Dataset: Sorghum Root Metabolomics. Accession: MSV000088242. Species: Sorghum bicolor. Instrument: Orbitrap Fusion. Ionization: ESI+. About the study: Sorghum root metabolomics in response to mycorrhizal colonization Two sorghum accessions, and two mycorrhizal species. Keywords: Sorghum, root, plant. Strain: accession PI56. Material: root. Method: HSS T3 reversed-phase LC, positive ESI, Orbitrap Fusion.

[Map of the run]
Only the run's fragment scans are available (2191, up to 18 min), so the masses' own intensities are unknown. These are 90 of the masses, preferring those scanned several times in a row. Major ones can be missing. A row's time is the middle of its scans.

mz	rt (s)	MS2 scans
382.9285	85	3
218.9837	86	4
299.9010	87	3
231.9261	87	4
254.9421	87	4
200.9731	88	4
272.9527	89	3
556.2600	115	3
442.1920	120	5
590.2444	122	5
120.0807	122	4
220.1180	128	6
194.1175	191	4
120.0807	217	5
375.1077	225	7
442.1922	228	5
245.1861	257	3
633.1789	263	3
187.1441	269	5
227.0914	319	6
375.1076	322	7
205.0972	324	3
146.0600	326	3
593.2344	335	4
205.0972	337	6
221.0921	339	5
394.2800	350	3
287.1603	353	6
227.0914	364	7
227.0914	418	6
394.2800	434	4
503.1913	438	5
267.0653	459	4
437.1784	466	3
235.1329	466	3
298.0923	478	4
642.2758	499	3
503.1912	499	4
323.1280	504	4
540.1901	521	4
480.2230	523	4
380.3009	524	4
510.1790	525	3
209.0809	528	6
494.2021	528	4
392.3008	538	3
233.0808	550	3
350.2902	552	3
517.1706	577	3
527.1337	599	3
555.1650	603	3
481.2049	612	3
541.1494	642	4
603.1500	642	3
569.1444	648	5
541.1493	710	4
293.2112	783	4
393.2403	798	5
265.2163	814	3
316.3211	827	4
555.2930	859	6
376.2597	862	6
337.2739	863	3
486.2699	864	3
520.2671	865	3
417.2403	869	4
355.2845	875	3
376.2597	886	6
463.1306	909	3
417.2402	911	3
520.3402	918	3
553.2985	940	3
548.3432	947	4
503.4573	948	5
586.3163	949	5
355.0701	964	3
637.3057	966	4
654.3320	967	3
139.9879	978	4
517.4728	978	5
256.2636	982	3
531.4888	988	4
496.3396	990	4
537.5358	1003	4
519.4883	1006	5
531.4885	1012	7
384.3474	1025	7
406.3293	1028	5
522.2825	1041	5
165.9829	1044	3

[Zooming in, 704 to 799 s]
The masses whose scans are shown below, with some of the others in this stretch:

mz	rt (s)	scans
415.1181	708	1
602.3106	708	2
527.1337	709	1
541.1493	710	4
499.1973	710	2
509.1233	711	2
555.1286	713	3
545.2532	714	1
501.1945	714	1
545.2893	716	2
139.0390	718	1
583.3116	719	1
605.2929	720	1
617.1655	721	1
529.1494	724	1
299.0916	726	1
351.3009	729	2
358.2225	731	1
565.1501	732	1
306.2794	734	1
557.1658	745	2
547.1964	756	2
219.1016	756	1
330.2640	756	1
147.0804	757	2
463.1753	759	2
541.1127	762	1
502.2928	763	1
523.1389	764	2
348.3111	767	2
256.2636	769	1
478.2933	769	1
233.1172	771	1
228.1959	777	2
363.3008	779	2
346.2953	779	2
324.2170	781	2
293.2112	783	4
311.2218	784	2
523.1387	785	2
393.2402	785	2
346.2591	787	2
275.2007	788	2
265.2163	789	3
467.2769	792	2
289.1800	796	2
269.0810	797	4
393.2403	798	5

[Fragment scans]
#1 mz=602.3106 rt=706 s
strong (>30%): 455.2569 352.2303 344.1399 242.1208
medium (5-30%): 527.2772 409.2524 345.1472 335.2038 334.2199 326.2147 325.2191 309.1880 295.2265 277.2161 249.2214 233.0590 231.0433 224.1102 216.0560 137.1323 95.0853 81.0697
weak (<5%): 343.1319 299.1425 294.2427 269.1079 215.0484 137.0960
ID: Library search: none. No formula scored well. Low-mass fragments fit 137.1323 C10H17+, 95.0853 C7H11+, 81.0697 C6H9+.

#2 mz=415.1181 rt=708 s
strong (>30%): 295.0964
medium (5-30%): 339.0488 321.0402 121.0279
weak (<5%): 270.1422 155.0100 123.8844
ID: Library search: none. Formula candidates: C20H24NaO6S+, score 0.15.

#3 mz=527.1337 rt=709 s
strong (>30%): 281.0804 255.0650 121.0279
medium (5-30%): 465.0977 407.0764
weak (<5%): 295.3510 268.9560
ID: Ion formula probably C30H23O9+.
Fragment ions: m/z 281.0804 C17H13O4+; m/z 255.0650 C15H11O4+; m/z 121.0279 C7H5O2+

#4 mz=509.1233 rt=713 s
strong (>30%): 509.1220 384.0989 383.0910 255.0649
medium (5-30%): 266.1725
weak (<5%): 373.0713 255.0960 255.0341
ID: Ion formula probably C30H21O8+. Another ion of the same compound would help confirm this.
Fragment ions: m/z 509.1220 precursor; m/z 384.0989 C24H16O5+•; m/z 383.0910 C24H15O5+; m/z 255.0649 C15H11O4+

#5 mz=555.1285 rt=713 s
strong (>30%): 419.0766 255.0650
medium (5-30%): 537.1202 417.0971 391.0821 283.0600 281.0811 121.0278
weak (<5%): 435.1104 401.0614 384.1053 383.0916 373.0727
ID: Likely formula C31H22O10 ([M+H]+, ion C31H23O10+).
Fragment ions: m/z 283.0600 C16H11O5+; m/z 255.0650 C15H11O4+; m/z 121.0278 C7H5O2+

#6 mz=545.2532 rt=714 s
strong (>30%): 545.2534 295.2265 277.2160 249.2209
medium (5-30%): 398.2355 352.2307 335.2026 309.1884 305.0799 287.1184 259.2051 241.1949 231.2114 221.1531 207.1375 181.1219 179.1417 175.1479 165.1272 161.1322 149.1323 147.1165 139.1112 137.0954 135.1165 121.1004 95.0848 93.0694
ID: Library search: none. No formula scored well. Low-mass fragments fit 165.1272 C11H17O+, 161.1322 C12H17+, 149.1323 C11H17+, 147.1165 C11H15+, 139.1112 C9H15O+, 137.0954 C9H13O+, 135.1165 C10H15+, 121.1004 C9H13+, 95.0848 C7H11+, 93.0694 C7H9+.

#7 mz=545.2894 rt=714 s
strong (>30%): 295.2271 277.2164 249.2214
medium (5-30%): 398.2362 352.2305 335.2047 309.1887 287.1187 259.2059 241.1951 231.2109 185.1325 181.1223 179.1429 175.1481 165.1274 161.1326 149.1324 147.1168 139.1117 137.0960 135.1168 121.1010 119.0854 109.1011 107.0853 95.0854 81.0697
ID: Ion formula probably C26H45N2O8S+.

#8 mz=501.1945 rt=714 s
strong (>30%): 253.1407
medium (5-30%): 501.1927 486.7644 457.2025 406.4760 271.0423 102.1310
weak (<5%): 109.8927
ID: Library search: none. Formula candidates: C21H34NaO12+, score 0.64. Top candidate: [M+Na]+ of C21H34O12. Assuming C21H34NaO12+: assigned product ions: 457.2025 C20H34NaO10+, 271.0423 C9H12NaO8+, 253.1407 C12H22NaO4+.

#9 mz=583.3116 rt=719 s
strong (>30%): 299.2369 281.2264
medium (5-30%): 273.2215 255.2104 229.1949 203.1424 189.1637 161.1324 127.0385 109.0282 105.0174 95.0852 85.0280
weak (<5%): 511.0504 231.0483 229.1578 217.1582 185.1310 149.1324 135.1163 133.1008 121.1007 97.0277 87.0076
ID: Likely formula C30H46O11 ([M+H]+, ion C30H47O11+). Class: Steroids and steroid derivatives.
Fragment ions: m/z 299.2369 C21H31O+; m/z 281.2264 C21H29+; m/z 255.2104 C19H27+; m/z 229.1949 C17H25+; m/z 229.1578 C16H21O+; m/z 203.1424 C14H19O+; m/z 189.1637 C14H21+; m/z 161.1324 C12H17+; m/z 135.1163 C10H15+; m/z 127.0385 C6H7O3+; m/z 121.1007 C9H13+; m/z 109.0282 C6H5O2+; m/z 105.0174 C3H5O4+; m/z 97.0277 C5H5O2+; m/z 95.0852 C7H11+; m/z 85.0280 C4H5O2+

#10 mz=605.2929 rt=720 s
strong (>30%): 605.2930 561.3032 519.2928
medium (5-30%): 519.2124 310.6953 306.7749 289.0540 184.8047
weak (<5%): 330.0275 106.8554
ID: Appears at about the same time as scan 9, and together they fit one molecule, C30H46O11, as [M+H]+ there and [M+Na]+ here. That would make the ion C30H46NaO11+.
Fragment ions: m/z 605.2930 precursor; m/z 561.3032 C29H46NaO9+ loss of CO2; m/z 519.2928 C29H43O8+ loss of CH3NaO3; m/z 289.0540 C11H13O9+

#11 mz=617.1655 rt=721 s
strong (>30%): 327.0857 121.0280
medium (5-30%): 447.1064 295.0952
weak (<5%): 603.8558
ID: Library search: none. Formula candidates: C33H29O12+, score 0.67. Top candidate: [M+H]+ of C33H28O12. Assuming C33H29O12+: peaks explained: 447.1064 C25H19O8+, 327.0857 C18H15O6+, 295.0952 C18H15O4+, 121.0280 C7H5O2+.

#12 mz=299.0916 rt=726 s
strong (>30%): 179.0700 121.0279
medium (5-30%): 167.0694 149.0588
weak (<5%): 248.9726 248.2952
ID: The ion is C17H15O5+.
Fragment ions: m/z 179.0700 C10H11O3+; m/z 167.0694 C9H11O3+; m/z 149.0588 C9H9O2+; m/z 121.0279 C7H5O2+

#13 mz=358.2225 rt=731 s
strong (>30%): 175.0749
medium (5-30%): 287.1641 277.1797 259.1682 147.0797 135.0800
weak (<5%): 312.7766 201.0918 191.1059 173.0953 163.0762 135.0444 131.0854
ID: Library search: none. Formula candidates: C18H32NO6+, score 0.89. Assuming C18H32NO6+: assigned ions: 287.1641 C18H23O3+, 277.1797 C17H25O3+, 259.1682 C17H23O2+, 175.0749 C11H11O2+, 173.0953 C12H13O+, 147.0797 C10H11O+, 135.0800 C9H11O+, 131.0854 C10H11+.

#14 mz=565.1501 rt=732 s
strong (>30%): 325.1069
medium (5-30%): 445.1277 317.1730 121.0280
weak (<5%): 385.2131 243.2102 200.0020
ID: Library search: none. Formula candidates: C28H30NaO9S+, score 0.30.

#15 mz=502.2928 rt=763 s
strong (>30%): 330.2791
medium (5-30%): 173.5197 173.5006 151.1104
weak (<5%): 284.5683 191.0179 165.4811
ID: Ion formula probably C25H45NO7P+.

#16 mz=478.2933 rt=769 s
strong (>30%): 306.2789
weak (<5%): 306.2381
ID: Ion formula probably C23H45NO7P+.
Fragment ions: m/z 306.2789 C20H36NO+
Chance of each structure for C23H44NO7P [M+H]+: GP-NAE 18:2, CCCCCC=CCC=CCCCCCCCC(=O)NCCOP(=O)(O)OCC(O)CO: 0.43; none of these: 0.57

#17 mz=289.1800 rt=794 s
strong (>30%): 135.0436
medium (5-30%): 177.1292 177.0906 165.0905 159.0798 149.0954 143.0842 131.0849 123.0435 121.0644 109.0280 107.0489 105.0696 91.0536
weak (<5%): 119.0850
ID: The ion is C18H25O3+.
Fragment ions: m/z 177.0906 C11H13O2+; m/z 165.0905 C10H13O2+; m/z 159.0798 C11H11O+; m/z 149.0954 C10H13O+; m/z 143.0842 C11H11+; m/z 135.0436 C8H7O2+; m/z 131.0849 C10H11+; m/z 123.0435 C7H7O2+; m/z 121.0644 C8H9O+; m/z 119.0850 C9H11+; m/z 109.0280 C6H5O2+; m/z 107.0489 C7H7O+; m/z 105.0696 C8H9+; m/z 91.0536 C7H7+

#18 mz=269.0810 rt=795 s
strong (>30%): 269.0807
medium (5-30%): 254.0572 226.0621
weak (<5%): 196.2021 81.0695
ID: Likely formula C16H12O4 ([M+H]+, ion C16H13O4+). Class: Flavonoids.
Fragment ions: m/z 269.0807 precursor; m/z 254.0572 C15H10O4+•; m/z 226.0621 C14H10O3+•
Chance of each structure for C16H12O4 [M+H]+: Tectochrysin, COc1cc(O)c2c(=O)cc(-c3ccccc3)oc2c1: 0.11; Trigraecum, COc1cc2c(=O)cc(-c3ccccc3)oc2cc1O: 0.04; none of these: 0.85

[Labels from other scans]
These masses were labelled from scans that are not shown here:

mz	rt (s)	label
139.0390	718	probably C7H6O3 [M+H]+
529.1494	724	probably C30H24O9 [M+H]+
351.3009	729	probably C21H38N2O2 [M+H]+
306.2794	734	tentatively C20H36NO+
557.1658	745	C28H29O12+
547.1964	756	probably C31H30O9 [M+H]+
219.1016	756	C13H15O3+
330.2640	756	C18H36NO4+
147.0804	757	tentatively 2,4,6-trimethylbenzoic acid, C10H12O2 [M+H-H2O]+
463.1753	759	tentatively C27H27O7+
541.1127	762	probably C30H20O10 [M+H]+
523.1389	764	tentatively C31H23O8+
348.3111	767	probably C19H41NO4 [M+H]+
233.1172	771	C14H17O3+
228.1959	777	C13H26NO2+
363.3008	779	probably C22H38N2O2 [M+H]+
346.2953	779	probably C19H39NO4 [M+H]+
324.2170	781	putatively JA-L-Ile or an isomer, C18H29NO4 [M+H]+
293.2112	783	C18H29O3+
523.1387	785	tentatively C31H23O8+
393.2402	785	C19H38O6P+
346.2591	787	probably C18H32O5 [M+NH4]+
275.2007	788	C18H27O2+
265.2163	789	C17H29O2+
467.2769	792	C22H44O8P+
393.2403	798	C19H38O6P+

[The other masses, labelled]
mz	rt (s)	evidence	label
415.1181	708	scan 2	unknown
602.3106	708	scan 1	unknown
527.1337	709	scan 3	tentatively C30H23O9+
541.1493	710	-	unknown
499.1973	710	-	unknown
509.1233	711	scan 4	tentatively C30H21O8+
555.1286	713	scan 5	probably C31H22O10 [M+H]+
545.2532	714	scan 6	unknown
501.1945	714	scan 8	unknown
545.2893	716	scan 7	tentatively C26H45N2O8S+
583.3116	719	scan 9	probably C30H46O11 [M+H]+
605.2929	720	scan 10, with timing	probably [M+Na]+ of the molecule that gives 583.3116 (C30H46O11)
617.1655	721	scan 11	unknown
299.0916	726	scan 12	C17H15O5+
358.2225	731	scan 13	unknown
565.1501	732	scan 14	unknown
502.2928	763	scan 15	tentatively C25H45NO7P+
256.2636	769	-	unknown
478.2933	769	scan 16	tentatively C23H45NO7P+
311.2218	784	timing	probably [M+H-H2O]+ of the molecule that gives 346.2591 (C18H32O5)
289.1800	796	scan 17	C18H25O3+
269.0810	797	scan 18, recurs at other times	probably C16H12O4 [M+H]+ (perhaps background, or a peak's tail)

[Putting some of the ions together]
- At 719 s, 2 masses probably come from one molecule, C30H46O11: 583.3116 [M+H]+ and 605.2929 [M+Na]+.
- At 787 s, 2 masses probably come from one molecule, C18H32O5: 346.2591 [M+NH4]+ and 311.2218 [M+H-H2O]+.